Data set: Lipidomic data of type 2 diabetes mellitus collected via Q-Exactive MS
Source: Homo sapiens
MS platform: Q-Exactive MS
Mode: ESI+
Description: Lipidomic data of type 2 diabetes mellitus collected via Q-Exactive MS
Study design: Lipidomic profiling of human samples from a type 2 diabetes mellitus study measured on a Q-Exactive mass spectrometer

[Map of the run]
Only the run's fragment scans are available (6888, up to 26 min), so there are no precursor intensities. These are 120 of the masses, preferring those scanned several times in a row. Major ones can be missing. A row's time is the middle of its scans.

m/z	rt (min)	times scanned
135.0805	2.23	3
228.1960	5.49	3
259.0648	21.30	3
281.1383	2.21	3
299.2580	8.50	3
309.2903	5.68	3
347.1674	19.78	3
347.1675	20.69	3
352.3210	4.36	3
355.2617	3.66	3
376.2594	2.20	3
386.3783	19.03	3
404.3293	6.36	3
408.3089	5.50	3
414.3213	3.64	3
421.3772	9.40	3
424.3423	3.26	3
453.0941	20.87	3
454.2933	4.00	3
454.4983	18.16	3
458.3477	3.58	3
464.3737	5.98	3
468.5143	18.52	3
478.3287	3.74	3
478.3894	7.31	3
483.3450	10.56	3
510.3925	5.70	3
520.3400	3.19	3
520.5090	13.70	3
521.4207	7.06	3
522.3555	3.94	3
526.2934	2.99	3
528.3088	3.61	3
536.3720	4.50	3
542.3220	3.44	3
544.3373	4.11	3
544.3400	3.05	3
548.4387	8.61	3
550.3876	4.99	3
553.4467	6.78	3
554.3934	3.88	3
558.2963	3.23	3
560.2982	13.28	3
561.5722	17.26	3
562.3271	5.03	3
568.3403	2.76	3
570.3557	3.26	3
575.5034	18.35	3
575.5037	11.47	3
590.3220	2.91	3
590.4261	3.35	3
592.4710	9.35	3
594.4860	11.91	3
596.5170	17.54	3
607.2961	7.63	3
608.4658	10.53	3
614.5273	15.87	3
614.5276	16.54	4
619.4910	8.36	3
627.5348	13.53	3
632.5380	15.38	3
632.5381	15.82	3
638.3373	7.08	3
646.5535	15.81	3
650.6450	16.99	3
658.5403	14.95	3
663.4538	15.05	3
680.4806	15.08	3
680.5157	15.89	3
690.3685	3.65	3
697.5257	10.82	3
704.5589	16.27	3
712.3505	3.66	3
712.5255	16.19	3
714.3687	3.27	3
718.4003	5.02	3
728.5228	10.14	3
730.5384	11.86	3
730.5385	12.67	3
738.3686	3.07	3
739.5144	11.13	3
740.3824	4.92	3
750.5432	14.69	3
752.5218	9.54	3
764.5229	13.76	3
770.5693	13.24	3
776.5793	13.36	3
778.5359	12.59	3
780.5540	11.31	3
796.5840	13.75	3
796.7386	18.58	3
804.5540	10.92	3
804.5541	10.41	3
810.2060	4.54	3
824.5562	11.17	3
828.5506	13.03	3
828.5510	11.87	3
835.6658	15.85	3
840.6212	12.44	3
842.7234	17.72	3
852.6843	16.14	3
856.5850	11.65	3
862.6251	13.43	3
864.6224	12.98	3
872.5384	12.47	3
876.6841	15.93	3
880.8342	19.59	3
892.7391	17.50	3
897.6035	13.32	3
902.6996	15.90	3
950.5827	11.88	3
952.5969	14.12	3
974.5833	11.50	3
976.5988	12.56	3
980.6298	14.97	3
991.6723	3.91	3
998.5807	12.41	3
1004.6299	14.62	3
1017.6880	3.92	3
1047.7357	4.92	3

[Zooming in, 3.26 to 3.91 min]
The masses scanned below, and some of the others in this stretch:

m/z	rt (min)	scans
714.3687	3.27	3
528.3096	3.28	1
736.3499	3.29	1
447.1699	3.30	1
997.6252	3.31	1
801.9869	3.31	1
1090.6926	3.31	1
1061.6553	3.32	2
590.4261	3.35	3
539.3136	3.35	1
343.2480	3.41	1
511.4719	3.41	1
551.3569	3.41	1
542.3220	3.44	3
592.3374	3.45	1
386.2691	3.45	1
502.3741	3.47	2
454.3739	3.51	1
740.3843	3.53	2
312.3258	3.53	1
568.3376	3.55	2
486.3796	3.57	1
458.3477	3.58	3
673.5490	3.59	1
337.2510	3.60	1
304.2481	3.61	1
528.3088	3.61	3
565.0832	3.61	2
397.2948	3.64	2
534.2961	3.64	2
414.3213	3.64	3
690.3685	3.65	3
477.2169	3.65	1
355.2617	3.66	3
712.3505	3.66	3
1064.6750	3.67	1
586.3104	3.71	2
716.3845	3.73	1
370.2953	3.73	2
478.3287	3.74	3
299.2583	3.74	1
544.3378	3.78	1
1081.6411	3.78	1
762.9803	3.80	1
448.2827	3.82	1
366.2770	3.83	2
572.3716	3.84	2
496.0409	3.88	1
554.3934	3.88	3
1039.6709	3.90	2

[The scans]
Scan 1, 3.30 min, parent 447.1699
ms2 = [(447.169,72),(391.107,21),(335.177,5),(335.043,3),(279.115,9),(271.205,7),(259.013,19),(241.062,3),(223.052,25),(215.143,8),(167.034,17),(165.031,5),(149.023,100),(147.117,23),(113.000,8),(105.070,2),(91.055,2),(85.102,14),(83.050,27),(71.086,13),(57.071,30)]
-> By mass alone: 85.102 C6H13+, 83.050 C5H7O+, 71.086 C5H11+. Formula: undetermined. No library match.

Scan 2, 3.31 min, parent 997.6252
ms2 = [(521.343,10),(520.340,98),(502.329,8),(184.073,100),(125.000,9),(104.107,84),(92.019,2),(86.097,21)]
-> By mass alone: 104.107 C5H14NO+, 86.097 C5H12N+. Often a marker: 104.107 (choline); isomers are possible. Formula: undetermined. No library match.

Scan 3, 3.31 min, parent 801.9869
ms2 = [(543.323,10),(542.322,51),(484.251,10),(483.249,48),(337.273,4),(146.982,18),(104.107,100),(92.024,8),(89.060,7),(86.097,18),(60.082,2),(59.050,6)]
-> By mass alone: 104.107 C5H14NO+, 89.060 C4H9O2+, 86.097 C5H12N+, 59.050 C3H7O+. Often a marker: 104.107 (choline); isomers are possible. Formula: undetermined. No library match.

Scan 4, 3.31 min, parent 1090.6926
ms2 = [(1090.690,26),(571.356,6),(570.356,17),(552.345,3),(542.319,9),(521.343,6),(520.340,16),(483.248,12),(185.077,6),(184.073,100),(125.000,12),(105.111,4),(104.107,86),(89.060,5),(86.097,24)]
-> By mass alone: 104.107 C5H14NO+, 89.060 C4H9O2+, 86.097 C5H12N+. Often a marker: 104.107 (choline); isomers are possible. Formula: undetermined. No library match.

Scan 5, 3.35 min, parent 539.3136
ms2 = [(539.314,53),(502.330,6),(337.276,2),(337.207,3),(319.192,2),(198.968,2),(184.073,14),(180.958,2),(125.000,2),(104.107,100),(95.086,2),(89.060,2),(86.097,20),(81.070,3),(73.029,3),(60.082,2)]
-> By mass alone: 104.107 C5H14NO+, 86.097 C5H12N+. Often a marker: 104.107 (choline); isomers are possible. Formula: undetermined. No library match.

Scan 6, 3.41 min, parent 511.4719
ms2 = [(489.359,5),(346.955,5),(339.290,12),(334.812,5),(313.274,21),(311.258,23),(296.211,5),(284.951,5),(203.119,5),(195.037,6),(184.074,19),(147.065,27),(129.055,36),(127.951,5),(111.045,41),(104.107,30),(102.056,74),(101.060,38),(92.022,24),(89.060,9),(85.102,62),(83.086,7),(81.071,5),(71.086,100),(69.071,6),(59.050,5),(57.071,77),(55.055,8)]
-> Best ion formula, uncertain: C32H63O4+. Confidence 0.50.

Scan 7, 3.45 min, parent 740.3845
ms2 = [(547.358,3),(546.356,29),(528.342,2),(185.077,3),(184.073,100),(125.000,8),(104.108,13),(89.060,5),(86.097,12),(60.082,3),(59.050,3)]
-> By mass alone: 104.108 C5H14NO+, 86.097 C5H12N+. Formula: undetermined. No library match.

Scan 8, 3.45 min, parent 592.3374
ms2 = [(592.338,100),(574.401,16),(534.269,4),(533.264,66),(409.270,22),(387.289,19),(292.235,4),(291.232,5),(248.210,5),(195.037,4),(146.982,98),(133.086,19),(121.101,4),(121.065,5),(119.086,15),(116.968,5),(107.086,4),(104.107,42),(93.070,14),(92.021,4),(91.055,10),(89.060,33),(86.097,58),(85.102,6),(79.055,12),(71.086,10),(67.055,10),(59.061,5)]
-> Neutral losses: C3H9N to 533.264. Probably LPC 22:5, C30H52NO7P, as [M+Na]+. Confidence 0.78.

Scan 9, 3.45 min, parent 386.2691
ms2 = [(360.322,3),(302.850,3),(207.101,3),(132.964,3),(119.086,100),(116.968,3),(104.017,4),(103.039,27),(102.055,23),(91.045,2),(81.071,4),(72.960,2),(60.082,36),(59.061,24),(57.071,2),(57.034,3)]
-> By mass alone: 119.086 C9H11+, 103.039 C4H7O3+, 102.055 C4H8NO2+, 60.082 C3H10N+. Tentative formulas, best first: C24H36NO3+, score 0.89. If right, neutral C24H35NO3, [M+H]+. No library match.

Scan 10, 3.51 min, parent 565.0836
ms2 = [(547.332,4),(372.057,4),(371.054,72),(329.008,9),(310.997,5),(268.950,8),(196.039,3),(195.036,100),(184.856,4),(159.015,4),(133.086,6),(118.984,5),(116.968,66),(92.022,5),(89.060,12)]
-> By mass alone: 133.086 C6H13O3+, 89.060 C4H9O2+. Formula: undetermined. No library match.

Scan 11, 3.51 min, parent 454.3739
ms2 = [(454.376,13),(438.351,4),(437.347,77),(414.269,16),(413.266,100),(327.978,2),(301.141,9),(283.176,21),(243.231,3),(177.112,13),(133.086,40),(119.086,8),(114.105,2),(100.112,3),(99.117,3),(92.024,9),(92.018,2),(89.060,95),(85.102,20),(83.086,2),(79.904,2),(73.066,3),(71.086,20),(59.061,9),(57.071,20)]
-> Ion formula C23H52NO7+; adduct and structure open. Confidence 0.97. Likely class: Organooxygen compounds.

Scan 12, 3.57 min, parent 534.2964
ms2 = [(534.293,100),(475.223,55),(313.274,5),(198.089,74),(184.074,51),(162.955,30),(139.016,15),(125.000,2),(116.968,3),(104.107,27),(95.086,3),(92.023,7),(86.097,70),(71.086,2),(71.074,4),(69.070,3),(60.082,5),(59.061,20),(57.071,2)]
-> Neutral losses: C3H9N to 475.223. By mass alone: 104.107 C5H14NO+, 86.097 C5H12N+, 59.061 C2H7N2+. Often a marker: 104.107 (choline); isomers are possible. Tentative formulas, best first: C31H40N3O5+, score 0.45. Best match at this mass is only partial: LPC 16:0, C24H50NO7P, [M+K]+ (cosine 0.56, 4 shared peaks).

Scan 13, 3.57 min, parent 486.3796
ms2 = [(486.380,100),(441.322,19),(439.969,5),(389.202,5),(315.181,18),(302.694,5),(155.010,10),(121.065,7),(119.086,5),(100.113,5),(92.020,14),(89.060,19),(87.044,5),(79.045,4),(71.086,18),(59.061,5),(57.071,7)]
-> Neutral losses: C2H7N to 441.322. Best ion formula, uncertain: C27H52NO6+. This scan alone may not settle the call. Confidence 0.88.

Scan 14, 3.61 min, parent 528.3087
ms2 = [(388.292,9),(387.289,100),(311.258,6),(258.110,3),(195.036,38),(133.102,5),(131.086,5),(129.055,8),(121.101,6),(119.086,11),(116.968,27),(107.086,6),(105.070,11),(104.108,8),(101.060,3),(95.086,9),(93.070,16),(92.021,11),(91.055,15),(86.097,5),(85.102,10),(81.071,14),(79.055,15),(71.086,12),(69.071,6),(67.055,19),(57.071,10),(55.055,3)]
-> Level 3: LPE 22:5 | C27H46NO7P | [M+H]+. The chain is known only by its carbons and double bonds.

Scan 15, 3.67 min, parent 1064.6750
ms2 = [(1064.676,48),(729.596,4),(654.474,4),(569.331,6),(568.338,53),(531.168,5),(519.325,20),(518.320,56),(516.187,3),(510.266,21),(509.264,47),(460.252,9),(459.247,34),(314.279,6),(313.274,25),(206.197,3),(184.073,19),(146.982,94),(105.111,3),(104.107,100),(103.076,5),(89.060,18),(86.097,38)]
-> By mass alone: 104.107 C5H14NO+, 89.060 C4H9O2+, 86.097 C5H12N+. Often a marker: 104.107 (choline), 89.060 (polyethylene glycol unit); isomers are possible. Formula: undetermined. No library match.

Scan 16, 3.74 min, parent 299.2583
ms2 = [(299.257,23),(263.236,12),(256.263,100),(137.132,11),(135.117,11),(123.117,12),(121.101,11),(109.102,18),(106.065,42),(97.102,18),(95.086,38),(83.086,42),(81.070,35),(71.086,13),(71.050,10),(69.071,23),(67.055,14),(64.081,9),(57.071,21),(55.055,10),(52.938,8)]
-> Ion formula C18H35O3+; adduct and structure open. Confidence 1.00.
Candidates, with the chance of each:
FA 18:1+1O, CCCCCCCCC1OC1CCCCCCCC(=O)O as [M+H]+ (25%)
9,10-Dihydroxystearic acid, CCCCCCCCC(O)C(O)CCCCCCCC(=O)O as [M+H-H2O]+ (5%)
not listed (70%)

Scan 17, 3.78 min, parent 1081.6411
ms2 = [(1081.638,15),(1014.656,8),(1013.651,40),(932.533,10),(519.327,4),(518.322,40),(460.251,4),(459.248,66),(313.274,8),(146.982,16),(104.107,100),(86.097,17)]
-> By mass alone: 104.107 C5H14NO+, 86.097 C5H12N+. Often a marker: 104.107 (choline), 86.097 (leucine or isoleucine immonium); isomers are possible. Formula: undetermined. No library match.

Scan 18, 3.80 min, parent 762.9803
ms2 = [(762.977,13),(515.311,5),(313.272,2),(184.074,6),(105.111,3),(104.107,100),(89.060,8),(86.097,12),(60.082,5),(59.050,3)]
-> By mass alone: 104.107 C5H14NO+, 89.060 C4H9O2+, 86.097 C5H12N+. Often a marker: 104.107 (choline); isomers are possible. Formula: undetermined. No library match.

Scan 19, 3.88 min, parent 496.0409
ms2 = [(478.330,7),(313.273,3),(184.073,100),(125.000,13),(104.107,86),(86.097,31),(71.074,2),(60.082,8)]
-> By mass alone: 104.107 C5H14NO+, 86.097 C5H12N+. Often a marker: 104.107 (choline); isomers are possible. Tentative formulas, best first: C16H20NO13P2+, score 0.11. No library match.

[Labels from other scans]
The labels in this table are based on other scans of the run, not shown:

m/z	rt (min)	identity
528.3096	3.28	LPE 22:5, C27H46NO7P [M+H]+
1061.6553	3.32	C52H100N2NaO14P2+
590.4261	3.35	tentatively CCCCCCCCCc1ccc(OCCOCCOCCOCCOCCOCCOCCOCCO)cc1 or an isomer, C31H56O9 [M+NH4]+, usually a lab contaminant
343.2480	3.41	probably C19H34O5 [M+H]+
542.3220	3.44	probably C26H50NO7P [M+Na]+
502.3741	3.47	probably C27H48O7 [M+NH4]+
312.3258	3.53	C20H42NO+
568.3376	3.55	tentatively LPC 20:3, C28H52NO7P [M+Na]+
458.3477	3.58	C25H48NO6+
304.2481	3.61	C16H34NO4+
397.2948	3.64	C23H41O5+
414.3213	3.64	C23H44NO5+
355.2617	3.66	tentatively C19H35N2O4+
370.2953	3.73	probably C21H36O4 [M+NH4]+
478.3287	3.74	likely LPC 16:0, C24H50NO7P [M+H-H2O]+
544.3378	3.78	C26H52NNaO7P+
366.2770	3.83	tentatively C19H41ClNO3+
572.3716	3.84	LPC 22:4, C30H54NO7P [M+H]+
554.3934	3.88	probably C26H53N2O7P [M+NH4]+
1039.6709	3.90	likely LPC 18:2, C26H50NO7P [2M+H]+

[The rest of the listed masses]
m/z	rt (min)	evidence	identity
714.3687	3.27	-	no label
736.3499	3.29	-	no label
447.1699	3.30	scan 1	no label
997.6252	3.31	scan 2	no label
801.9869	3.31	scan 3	no label
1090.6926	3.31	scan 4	no label
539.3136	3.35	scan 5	no label
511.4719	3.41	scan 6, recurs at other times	tentatively C32H63O4+ (perhaps background, or a peak's tail)
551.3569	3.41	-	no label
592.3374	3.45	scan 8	likely LPC 22:5, C30H52NO7P [M+Na]+
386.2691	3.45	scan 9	no label
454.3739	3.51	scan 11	C23H52NO7+
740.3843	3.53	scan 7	no label
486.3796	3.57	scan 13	tentatively C27H52NO6+
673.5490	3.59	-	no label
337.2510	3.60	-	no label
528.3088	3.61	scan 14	LPE 22:5, C27H46NO7P [M+H]+
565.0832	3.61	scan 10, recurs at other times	no label (perhaps background, or a peak's tail)
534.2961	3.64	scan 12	no label
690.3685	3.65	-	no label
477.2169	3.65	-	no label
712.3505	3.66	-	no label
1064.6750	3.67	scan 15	no label
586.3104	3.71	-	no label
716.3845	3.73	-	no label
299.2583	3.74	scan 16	C18H35O3+
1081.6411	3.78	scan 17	no label
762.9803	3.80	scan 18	no label
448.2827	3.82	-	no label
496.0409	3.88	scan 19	no label